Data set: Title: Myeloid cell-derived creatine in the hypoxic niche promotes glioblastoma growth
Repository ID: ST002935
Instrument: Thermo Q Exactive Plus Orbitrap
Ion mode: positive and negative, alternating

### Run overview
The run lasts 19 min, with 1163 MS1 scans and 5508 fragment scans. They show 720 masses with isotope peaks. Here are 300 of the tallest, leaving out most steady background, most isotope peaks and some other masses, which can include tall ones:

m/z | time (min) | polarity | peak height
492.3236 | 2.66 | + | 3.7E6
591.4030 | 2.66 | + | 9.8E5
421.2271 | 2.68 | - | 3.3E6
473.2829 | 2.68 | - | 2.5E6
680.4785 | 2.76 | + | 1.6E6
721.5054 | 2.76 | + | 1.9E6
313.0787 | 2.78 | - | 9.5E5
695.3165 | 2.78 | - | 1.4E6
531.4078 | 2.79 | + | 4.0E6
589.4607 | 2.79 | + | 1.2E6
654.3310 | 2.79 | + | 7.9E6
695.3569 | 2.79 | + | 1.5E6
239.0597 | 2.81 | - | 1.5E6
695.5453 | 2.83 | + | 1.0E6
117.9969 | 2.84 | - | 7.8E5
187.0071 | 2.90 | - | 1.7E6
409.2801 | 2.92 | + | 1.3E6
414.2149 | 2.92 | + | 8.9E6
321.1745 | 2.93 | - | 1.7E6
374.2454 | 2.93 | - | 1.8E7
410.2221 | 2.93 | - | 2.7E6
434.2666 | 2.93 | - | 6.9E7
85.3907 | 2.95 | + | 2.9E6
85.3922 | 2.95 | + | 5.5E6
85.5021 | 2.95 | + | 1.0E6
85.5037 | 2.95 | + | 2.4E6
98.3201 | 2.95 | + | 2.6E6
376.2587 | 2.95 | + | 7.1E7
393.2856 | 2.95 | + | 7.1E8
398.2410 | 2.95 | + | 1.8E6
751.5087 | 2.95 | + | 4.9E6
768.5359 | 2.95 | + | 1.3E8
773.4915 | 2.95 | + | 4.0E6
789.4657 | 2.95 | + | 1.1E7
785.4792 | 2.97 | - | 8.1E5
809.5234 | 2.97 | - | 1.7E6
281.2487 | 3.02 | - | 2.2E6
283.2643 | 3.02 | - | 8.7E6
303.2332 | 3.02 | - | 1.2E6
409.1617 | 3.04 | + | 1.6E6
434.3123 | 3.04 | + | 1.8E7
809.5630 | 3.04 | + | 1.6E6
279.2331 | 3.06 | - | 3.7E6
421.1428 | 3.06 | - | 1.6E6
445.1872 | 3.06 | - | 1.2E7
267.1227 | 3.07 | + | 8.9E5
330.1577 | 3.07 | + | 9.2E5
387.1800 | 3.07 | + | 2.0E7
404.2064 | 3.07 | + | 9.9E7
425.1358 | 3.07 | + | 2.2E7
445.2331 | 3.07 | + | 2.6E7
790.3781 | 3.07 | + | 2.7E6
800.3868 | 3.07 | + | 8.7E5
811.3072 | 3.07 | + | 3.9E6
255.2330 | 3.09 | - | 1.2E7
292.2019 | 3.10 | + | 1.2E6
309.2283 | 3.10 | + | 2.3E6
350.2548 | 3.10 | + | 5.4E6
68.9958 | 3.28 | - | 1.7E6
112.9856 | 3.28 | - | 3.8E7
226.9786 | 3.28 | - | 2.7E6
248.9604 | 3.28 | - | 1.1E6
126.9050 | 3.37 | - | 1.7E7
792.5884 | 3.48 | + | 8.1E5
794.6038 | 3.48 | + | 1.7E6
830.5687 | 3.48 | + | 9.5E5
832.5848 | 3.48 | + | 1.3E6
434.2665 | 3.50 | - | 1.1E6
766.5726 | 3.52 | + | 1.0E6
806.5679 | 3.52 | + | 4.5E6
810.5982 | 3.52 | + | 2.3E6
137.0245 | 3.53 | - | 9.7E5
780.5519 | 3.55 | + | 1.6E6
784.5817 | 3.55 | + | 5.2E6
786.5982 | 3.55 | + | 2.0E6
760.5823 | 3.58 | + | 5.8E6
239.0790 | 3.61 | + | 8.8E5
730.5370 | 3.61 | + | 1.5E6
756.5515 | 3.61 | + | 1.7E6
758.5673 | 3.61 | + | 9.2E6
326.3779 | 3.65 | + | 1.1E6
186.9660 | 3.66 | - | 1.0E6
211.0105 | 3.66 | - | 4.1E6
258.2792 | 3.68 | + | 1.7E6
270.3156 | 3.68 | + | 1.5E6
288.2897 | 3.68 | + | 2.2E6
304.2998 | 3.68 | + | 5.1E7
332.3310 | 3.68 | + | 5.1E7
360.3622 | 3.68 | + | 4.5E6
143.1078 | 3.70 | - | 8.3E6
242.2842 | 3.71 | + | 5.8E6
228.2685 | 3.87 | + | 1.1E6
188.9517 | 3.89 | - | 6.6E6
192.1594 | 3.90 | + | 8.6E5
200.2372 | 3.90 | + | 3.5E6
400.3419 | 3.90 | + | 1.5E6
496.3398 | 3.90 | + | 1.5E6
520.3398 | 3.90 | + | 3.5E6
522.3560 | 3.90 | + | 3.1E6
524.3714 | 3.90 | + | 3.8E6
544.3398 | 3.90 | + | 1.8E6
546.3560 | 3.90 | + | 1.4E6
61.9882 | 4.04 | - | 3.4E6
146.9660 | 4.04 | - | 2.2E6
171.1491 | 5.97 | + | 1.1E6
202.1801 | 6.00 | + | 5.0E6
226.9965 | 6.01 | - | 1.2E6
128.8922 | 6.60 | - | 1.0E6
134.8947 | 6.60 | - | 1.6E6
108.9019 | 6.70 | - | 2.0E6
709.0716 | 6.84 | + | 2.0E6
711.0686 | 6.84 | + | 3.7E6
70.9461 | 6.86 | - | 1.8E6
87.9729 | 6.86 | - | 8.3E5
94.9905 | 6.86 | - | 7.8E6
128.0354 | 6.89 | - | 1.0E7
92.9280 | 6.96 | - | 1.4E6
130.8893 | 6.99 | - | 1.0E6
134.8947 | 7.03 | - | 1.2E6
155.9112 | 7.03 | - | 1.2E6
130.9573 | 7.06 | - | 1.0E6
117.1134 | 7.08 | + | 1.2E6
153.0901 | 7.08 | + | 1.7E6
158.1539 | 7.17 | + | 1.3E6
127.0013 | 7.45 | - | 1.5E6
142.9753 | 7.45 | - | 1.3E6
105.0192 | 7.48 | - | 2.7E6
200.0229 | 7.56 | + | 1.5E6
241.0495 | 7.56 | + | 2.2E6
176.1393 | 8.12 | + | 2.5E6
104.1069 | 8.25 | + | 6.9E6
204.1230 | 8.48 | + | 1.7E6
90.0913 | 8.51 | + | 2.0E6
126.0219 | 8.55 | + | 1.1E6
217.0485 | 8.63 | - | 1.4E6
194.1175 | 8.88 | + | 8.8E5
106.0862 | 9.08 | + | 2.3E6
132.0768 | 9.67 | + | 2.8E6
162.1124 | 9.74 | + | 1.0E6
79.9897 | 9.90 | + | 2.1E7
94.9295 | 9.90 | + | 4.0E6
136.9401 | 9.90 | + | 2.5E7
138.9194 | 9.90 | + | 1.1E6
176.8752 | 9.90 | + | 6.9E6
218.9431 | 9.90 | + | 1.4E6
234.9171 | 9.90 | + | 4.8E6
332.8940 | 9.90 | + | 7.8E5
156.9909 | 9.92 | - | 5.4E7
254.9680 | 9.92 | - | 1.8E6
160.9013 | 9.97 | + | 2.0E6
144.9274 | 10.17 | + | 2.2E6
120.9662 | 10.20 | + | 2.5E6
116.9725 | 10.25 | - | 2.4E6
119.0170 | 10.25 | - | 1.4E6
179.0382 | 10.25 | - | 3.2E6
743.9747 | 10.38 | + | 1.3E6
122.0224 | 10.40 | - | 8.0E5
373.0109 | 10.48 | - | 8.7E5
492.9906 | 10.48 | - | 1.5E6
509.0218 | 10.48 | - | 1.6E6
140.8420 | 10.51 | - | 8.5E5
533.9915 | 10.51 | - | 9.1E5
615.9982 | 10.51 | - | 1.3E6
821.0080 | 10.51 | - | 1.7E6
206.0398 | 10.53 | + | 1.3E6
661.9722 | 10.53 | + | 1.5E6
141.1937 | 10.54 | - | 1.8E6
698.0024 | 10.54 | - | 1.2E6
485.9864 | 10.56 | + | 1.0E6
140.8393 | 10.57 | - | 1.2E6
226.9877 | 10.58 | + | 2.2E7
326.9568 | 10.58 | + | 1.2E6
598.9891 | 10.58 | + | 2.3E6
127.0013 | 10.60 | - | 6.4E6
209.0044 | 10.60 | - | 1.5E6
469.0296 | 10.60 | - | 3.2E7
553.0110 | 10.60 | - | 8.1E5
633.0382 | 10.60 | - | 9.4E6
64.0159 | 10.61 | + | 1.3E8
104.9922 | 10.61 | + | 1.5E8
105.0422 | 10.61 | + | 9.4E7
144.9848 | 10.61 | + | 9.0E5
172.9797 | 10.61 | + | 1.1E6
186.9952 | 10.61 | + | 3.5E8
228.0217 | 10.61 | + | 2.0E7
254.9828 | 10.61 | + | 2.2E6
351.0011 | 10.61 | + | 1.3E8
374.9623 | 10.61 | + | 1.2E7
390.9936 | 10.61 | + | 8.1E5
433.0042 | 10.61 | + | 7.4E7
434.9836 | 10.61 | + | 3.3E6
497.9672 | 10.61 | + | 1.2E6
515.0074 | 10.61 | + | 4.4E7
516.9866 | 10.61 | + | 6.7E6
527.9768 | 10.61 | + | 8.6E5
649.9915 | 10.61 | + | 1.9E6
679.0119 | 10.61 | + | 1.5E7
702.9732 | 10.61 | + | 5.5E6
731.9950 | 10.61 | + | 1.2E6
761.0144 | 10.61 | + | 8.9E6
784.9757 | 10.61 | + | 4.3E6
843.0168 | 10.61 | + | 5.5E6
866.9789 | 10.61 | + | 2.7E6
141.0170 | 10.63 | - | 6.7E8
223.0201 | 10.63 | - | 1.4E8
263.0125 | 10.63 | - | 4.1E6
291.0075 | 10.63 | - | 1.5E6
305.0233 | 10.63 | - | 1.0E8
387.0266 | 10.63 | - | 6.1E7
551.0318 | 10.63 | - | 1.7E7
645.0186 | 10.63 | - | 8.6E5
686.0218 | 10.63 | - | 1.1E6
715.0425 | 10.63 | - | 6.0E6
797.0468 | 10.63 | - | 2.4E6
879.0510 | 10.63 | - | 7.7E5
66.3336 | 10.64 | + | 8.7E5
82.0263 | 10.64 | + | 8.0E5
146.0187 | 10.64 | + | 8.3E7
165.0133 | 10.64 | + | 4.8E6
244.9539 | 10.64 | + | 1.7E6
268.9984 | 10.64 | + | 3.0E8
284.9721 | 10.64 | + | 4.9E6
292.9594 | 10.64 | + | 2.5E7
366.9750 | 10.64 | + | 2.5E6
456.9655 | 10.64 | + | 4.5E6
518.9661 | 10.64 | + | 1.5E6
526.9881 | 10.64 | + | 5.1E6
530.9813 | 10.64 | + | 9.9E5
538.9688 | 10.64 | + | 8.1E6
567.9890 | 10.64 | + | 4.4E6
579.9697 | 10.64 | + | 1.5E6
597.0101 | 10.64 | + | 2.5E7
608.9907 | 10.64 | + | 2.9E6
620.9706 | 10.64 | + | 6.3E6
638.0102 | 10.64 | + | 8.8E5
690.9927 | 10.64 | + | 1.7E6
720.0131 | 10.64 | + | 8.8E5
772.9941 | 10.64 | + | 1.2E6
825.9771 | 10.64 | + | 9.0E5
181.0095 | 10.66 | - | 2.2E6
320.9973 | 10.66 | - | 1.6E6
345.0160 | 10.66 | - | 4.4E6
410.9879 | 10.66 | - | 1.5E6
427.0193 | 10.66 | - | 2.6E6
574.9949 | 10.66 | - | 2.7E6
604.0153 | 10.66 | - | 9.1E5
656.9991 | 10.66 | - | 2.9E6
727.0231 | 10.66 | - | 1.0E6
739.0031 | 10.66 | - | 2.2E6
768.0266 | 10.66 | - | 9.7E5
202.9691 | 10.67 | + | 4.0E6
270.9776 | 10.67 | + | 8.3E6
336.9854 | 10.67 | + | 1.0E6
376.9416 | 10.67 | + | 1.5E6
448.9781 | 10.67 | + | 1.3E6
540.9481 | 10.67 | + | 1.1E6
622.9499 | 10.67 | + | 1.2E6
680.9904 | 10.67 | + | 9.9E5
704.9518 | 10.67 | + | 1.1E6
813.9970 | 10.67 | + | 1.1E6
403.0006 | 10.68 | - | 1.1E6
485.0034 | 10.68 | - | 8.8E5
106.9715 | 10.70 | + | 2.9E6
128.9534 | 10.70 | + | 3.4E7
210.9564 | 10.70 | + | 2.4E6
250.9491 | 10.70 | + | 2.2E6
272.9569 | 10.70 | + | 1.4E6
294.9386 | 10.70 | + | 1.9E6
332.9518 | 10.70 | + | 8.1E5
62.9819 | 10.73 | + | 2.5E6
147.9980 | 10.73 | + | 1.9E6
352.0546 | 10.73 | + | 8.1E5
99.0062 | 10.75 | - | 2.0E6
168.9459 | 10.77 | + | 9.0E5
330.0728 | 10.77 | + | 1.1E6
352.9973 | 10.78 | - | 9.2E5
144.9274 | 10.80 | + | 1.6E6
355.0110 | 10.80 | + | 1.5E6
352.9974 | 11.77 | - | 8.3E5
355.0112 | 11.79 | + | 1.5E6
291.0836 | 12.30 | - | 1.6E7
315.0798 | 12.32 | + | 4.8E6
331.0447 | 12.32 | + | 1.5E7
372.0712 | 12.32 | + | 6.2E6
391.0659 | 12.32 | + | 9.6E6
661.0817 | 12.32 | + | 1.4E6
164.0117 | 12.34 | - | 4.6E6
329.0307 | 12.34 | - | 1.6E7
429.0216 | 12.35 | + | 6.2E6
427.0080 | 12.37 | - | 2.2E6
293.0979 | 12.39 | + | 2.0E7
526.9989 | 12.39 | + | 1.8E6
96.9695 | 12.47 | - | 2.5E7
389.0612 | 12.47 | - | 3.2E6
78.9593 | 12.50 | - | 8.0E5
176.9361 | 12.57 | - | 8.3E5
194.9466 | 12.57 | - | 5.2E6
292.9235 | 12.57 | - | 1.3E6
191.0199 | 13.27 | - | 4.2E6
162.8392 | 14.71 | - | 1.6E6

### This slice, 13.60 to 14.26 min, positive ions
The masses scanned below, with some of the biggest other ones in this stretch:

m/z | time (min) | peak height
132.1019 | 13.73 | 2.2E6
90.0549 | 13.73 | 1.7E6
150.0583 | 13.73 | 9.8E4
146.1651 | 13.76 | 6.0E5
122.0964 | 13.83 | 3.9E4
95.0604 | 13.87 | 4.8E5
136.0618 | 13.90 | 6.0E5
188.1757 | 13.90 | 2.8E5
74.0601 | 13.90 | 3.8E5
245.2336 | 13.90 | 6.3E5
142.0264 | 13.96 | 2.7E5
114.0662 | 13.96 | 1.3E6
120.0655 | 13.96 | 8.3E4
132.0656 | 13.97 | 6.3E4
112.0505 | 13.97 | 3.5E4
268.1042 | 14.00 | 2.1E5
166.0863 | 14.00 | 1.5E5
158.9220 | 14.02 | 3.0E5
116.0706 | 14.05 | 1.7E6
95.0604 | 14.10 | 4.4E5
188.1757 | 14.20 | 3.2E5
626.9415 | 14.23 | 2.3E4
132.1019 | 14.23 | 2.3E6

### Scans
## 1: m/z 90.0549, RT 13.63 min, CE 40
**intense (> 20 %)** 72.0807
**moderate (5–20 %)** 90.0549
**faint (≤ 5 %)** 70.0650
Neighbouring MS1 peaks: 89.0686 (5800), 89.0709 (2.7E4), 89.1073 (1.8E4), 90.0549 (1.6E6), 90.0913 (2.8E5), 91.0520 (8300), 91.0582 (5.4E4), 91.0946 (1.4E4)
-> The ion is C3H8NO2+. Much of the strong signal is not assigned to this ion.

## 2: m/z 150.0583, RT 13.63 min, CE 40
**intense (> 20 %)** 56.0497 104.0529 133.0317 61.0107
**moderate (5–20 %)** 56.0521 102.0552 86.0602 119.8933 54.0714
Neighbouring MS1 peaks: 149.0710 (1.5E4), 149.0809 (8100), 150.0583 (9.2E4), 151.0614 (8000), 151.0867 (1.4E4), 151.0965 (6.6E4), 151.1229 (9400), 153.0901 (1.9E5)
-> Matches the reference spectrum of Methionine. Formula C5H11NO2S, ion [M+H]+, structure CSCCC(N)C(=O)O. A positional isomer or stereoisomer could give the same spectrum.
Assigned peaks: 133.0317: C5H9O2S+; 104.0529: C4H10NS+; 102.0552: C4H8NO2+; 61.0107: C2H5S+; 56.0497: C3H6N+

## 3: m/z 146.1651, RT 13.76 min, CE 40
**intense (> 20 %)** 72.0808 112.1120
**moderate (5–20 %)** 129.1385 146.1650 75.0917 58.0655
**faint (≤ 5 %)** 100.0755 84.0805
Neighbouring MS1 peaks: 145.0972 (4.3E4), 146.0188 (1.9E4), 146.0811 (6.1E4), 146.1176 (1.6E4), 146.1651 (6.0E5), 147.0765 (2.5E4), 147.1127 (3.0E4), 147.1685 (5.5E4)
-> spermidine, C7H19N3, [M+H]+, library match (level 2). SMILES NCCCCNCCCN.
Assigned peaks: 146.1650: C7H20N3+ (precursor); 129.1385: C7H17N2+; 75.0917: C3H11N2+; 72.0808: C4H10N+ from *CCCCN; 58.0655: C3H8N+

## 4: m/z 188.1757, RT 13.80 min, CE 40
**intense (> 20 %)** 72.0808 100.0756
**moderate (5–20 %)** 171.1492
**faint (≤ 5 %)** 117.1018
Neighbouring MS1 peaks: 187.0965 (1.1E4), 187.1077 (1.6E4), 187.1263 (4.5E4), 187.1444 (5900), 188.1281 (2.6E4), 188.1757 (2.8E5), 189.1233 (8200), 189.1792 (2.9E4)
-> Likely N8-Acetylspermidine, CC(=O)NCCCCNCCCN or a close isomer (C9H21N3O, [M+H]+). Confidence 0.70.
Assigned peaks: 171.1492: C9H19N2O+; 117.1018: C5H13N2O+; 100.0756: C5H10NO+; 72.0808: C4H10N+

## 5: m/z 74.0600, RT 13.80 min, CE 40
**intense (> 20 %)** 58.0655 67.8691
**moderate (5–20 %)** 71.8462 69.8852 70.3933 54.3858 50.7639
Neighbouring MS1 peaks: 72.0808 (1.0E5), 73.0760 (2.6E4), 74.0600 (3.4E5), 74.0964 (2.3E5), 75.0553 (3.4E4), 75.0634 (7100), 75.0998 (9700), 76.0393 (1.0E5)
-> The ion is C3H8NO+. A better scan would help confirm this. Much of the strong signal is not assigned to this ion.

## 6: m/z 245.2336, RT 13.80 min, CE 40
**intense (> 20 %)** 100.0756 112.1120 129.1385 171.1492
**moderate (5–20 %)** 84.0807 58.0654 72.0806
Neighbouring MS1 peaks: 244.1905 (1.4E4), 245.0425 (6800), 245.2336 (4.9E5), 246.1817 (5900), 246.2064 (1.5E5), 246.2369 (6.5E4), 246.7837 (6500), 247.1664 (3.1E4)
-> Putatively N1-acetylspermine (C12H28N4O, [M+H]+): C(CCN)NCCCCNCCCNC(C)=O.
Assigned peaks: 171.1492: C9H19N2O+ from *CCCCNCCCNC(C)=O; 129.1385: C7H17N2+ from *CCCCNCCCN; 112.1120: C7H14N+; 100.0756: C5H10NO+ from *CCCNC(C)=O; 84.0807: C5H10N+; 58.0654: C3H8N+

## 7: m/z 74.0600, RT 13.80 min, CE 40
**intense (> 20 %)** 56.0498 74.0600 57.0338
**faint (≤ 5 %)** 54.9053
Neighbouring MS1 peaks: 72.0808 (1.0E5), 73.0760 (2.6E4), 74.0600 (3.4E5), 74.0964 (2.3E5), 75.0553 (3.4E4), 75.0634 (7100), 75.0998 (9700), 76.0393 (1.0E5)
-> Ion C3H8NO+, likely [M+H]+ of C3H7NO; structure open. Confidence 0.80.
Possible structures for C3H7NO [M+H]+ (probability): 2-aminoprop-2-en-1-ol, C=C(N)CO: 0.08; Propanamide, CCC(N)=O: 0.07; N-Methylacetamide, CNC(C)=O: 0.07; Aminoacetone, CC(=O)CN: 0.05; 3-aminoprop-2-en-1-ol, NC=CCO: 0.04; other: 0.69
Assigned peaks: 74.0600: C3H8NO+ (precursor); 57.0338: C3H5O+; 56.0498: C3H6N+

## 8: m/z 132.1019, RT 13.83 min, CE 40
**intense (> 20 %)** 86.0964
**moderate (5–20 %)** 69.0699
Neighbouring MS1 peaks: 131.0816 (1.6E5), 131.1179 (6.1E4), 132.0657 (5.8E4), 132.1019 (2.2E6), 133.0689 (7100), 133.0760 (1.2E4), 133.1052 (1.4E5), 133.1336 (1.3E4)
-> [M+H]+ of C6H13NO2; a weak lead is Isoleucine, CCC(C)C(N)C(=O)O or something close to it. Confidence 0.53.
Assigned peaks: 86.0964: C5H12N+; 69.0699: C5H9+

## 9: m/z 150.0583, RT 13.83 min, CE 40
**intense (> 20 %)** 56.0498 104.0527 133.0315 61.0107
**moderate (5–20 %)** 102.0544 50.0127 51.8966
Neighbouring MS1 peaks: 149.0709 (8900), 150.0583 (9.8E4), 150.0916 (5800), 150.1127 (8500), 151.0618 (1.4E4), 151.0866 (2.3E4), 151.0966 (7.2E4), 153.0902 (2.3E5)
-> Methionine, C5H11NO2S, [M+H]+, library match (level 2). SMILES CSCCC(N)C(=O)O Regioisomers cannot be ruled out by MS2.
Assigned peaks: 133.0315: C5H9O2S+; 104.0527: C4H10NS+; 102.0544: C4H8NO2+; 61.0107: C2H5S+; 56.0498: C3H6N+

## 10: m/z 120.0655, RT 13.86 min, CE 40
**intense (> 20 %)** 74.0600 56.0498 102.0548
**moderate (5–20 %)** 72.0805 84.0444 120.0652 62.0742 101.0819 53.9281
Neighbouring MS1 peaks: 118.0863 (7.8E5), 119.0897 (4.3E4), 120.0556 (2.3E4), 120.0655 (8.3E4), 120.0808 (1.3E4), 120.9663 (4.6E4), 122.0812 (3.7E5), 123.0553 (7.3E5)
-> Ion C4H10NO3+, likely [M+H]+ of C4H9NO3; structure open. Confidence 0.99.
Possible structures for C4H9NO3 [M+H]+ (probability): threonine, CC(O)C(N)C(=O)O: 0.16; other: 0.84
Assigned peaks: 120.0652: C4H10NO3+ (precursor); 102.0548: C4H8NO2+; 84.0444: C4H6NO+; 74.0600: C3H8NO+; 56.0498: C3H6N+

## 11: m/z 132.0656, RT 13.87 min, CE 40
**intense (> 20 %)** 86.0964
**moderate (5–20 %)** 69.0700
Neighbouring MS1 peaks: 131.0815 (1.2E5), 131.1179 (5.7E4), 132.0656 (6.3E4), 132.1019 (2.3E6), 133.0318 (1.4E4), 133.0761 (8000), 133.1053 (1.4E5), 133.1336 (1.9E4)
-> Ion formula probably C5H10NO3+. This spectrum alone may not be enough to confirm it. Much of the strong signal is not assigned to this ion. The spectrum may be mixed.

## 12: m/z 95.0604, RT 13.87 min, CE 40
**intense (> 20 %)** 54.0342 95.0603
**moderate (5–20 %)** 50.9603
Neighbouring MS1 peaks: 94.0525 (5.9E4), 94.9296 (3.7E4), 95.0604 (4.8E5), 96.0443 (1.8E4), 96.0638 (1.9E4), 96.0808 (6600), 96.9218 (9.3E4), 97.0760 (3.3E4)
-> The ion is C5H7N2+. Confidence 1.00.
Assigned peaks: 95.0603: C5H7N2+ (precursor); 54.0342: C3H4N+

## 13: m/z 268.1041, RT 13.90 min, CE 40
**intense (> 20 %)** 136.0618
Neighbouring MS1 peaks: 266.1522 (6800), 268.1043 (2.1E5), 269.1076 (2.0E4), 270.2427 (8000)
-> Ion formula probably C10H14N5O4+. Confidence 0.89.
Possible structures for C10H13N5O4 [M+H]+ (probability): 2-(hydroxymethyl)-5-(2-imino-1H-purin-9-yl)oxolane-3,4-diol, N=c1nc2c(c[nH]1)ncn2C1OC(CO)C(O)C1O: 0.14; Adenosine, Nc1ncnc2c1ncn2C1OC(CO)C(O)C1O: 0.06; Nc1nncc2c1ncn2C1OC(CO)C(O)C1O: 0.03; other: 0.77
Assigned peaks: 136.0618: C5H6N5+

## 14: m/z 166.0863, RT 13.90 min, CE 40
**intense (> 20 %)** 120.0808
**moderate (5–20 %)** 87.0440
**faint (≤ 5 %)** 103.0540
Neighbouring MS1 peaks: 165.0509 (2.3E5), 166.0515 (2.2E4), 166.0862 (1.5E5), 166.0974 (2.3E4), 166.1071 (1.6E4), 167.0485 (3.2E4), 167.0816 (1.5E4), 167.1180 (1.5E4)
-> Best structure, with high confidence: Phenylalanine, NC(Cc1ccccc1)C(=O)O (C9H11NO2, [M+H]+). Confidence 0.93.
Possible structures for C9H11NO2 [M+H]+ (probability): Phenylalanine, NC(Cc1ccccc1)C(=O)O: 0.93; other: 0.07
Assigned peaks: 120.0808: C8H10N+ phenylalanine immonium; 103.0540: C8H7+; 87.0440: C4H7O2+

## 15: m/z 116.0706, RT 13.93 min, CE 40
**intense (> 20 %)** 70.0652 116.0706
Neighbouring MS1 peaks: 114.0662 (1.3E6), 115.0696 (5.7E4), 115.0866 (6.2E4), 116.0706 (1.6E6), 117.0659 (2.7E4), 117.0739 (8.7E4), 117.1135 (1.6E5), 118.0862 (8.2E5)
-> Best structure, with high confidence: Proline, O=C(O)C1CCCN1 (C5H9NO2, [M+H]+). A better scan would help confirm this. Confidence 0.90.
Possible structures for C5H9NO2 [M+H]+ (probability): Proline, O=C(O)C1CCCN1: 0.90; other: 0.10
Assigned peaks: 116.0706: C5H10NO2+ (precursor); 70.0652: C4H8N+ pyrrolinium (proline/pyrrolidine immonium)

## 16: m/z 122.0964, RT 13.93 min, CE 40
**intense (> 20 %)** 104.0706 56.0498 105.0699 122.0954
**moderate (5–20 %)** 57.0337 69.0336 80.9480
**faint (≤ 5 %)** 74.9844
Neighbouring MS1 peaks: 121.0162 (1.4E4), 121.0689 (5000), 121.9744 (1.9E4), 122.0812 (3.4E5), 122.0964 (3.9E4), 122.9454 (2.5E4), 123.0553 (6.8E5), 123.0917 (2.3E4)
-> The ion is C8H12N+. The spectrum may be mixed.

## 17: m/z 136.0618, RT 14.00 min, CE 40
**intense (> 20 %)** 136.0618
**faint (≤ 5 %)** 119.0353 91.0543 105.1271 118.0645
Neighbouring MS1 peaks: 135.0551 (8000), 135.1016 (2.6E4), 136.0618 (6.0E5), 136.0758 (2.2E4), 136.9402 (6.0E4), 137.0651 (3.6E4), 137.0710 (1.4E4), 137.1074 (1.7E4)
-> The ion is C5H6N5+.

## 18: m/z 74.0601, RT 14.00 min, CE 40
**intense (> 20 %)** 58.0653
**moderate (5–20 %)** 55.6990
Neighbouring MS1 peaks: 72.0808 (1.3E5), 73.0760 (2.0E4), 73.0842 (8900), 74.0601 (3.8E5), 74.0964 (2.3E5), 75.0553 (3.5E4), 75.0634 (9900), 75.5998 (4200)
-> The ion is C3H8NO+. A better scan would help confirm this.

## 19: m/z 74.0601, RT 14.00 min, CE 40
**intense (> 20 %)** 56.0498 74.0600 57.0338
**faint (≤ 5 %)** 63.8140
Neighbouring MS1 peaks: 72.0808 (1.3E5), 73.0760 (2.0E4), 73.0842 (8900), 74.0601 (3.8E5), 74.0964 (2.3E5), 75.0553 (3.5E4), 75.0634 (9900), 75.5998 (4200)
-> The ion is C3H8NO+. Confidence 0.99.
Assigned peaks: 74.0600: C3H8NO+ (precursor); 57.0338: C3H5O+; 56.0498: C3H6N+

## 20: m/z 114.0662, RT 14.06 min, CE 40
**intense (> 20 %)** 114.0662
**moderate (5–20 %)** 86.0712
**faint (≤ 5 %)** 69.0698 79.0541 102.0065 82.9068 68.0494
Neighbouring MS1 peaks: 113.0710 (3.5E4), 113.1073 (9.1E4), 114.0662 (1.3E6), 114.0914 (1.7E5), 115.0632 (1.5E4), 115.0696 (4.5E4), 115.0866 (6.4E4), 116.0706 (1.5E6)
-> [M+H]+ of C4H7N3O; a weak lead is Creatinine, CN1CC(=O)NC1=N or something close to it. Confidence 0.51.
Possible structures (probability): Creatinine, CN1CC(=O)NC1=N as [M+H]+: 0.36; Creatine, CN(CC(=O)O)C(=N)N as [M+H-H2O]+: 0.07; other: 0.57
Assigned peaks: 114.0662: C4H8N3O+ (precursor); 86.0712: C3H8N3+

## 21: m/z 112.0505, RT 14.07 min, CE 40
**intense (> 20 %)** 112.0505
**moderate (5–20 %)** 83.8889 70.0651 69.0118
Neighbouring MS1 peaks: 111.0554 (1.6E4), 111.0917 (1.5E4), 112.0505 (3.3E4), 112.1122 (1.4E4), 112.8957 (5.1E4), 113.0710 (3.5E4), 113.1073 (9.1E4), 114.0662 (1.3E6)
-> The ion is C4H6N3O+. A better scan would help confirm this.

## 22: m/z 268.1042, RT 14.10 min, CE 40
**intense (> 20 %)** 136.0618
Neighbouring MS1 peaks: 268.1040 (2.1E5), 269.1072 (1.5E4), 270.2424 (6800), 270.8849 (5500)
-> The ion is C10H14N5O4+. A better scan would help confirm this. Confidence 0.96.
Possible structures for C10H13N5O4 [M+H]+ (probability): 2-(hydroxymethyl)-5-(2-imino-1H-purin-9-yl)oxolane-3,4-diol, N=c1nc2c(c[nH]1)ncn2C1OC(CO)C(O)C1O: 0.15; Adenosine, Nc1ncnc2c1ncn2C1OC(CO)C(O)C1O: 0.08; Nc1nncc2c1ncn2C1OC(CO)C(O)C1O: 0.05; 2-(6-aminopurin-9-yl)oxane-3,4,5-triol, Nc1ncnc2c1ncn2C1OCC(O)C(O)C1O: 0.05; other: 0.67
Assigned peaks: 136.0618: C5H6N5+

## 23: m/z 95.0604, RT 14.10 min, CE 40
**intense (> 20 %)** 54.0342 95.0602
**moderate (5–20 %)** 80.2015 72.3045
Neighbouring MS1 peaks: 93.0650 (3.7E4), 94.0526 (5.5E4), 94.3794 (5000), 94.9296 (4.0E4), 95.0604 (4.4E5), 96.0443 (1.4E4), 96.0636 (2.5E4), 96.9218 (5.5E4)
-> The ion is C5H7N2+. A better scan would help confirm this. Confidence 0.97.
Assigned peaks: 95.0602: C5H7N2+ (precursor); 54.0342: C3H4N+

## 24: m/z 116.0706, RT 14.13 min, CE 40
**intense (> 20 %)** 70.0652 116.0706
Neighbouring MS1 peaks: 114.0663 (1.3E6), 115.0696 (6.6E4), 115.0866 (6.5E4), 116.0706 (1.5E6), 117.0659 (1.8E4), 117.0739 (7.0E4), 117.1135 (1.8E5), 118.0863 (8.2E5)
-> Best structure, with high confidence: Proline, O=C(O)C1CCCN1 (C5H9NO2, [M+H]+). A better scan would help confirm this. Confidence 0.90.
Possible structures for C5H9NO2 [M+H]+ (probability): Proline, O=C(O)C1CCCN1: 0.90; other: 0.10
Assigned peaks: 116.0706: C5H10NO2+ (precursor); 70.0652: C4H8N+ pyrrolinium (proline/pyrrolidine immonium)

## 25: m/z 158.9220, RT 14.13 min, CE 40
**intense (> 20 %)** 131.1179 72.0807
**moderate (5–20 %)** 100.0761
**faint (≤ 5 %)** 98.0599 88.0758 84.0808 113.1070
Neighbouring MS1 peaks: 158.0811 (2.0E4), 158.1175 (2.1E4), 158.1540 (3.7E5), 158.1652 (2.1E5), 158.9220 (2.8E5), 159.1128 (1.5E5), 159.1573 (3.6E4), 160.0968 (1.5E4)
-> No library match. Formula: undetermined.

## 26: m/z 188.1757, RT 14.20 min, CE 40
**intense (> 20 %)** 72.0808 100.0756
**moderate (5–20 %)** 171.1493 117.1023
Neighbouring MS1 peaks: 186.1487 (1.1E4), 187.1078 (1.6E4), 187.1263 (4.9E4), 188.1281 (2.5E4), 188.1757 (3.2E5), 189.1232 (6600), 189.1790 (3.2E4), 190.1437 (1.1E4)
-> Likely N8-Acetylspermidine, CC(=O)NCCCCNCCCN or a close isomer (C9H21N3O, [M+H]+). Confidence 0.71.
Assigned peaks: 171.1493: C9H19N2O+; 117.1023: C5H13N2O+; 100.0756: C5H10NO+; 72.0808: C4H10N+

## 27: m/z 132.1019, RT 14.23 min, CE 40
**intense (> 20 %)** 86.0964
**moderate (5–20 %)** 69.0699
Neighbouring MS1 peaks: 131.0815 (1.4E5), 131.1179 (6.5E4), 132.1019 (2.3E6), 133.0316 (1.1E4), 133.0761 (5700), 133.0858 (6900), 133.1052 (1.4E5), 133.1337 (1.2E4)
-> [M+H]+ of C6H13NO2; a weak lead is Isoleucine, CCC(C)C(N)C(=O)O or something close to it. Confidence 0.53. Likely class: Carboxylic acids and derivatives.
Assigned peaks: 86.0964: C5H12N+; 69.0699: C5H9+

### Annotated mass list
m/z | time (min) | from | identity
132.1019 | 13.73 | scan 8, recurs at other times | tentatively Isoleucine or an isomer, C6H13NO2 [M+H]+ (perhaps background, or a peak's tail)
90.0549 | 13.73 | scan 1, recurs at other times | probably C3H8NO2+ (the spectrum may be mixed) (perhaps background, or a peak's tail)
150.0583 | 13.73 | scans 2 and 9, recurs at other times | putatively Methionine, C5H11NO2S [M+H]+ (perhaps background, or a peak's tail)
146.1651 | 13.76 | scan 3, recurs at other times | putatively spermidine, C7H19N3 [M+H]+ (perhaps background, or a peak's tail)
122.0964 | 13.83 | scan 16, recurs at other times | probably C8H12N+ (the spectrum may be mixed) (perhaps background, or a peak's tail)
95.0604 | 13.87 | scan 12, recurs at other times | C5H7N2+ (perhaps background, or a peak's tail)
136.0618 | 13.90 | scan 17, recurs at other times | probably C5H6N5+ (perhaps background, or a peak's tail)
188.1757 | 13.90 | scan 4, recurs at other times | likely N8-Acetylspermidine or an isomer, C9H21N3O [M+H]+ (perhaps background, or a peak's tail)
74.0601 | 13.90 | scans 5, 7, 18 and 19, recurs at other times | probably C3H7NO [M+H]+ (perhaps background, or a peak's tail)
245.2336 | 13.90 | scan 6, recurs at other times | putatively N1-acetylspermine, C12H28N4O [M+H]+ (perhaps background, or a peak's tail)
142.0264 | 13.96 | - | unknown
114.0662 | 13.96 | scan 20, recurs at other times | tentatively Creatinine or an isomer, C4H7N3O [M+H]+ (perhaps background, or a peak's tail)
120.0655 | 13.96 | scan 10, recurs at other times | probably C4H9NO3 [M+H]+ (perhaps background, or a peak's tail)
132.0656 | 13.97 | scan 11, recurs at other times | tentatively C5H10NO3+ (the spectrum may be mixed) (perhaps background, or a peak's tail)
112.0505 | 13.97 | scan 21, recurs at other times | probably C4H6N3O+ (perhaps background, or a peak's tail)
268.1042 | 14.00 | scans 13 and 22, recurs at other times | tentatively C10H14N5O4+ (perhaps background, or a peak's tail)
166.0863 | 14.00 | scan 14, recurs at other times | Phenylalanine, C9H11NO2 [M+H]+ (perhaps background, or a peak's tail)
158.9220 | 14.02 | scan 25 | unknown
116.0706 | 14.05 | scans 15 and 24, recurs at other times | likely Proline, C5H9NO2 [M+H]+ (perhaps background, or a peak's tail)
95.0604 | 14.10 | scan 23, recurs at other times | probably C5H7N2+ (perhaps background, or a peak's tail)
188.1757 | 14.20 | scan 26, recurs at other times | likely N8-Acetylspermidine or an isomer, C9H21N3O [M+H]+ (perhaps background, or a peak's tail)
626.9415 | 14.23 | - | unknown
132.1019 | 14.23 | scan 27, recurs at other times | tentatively Isoleucine or an isomer, C6H13NO2 [M+H]+ (perhaps background, or a peak's tail)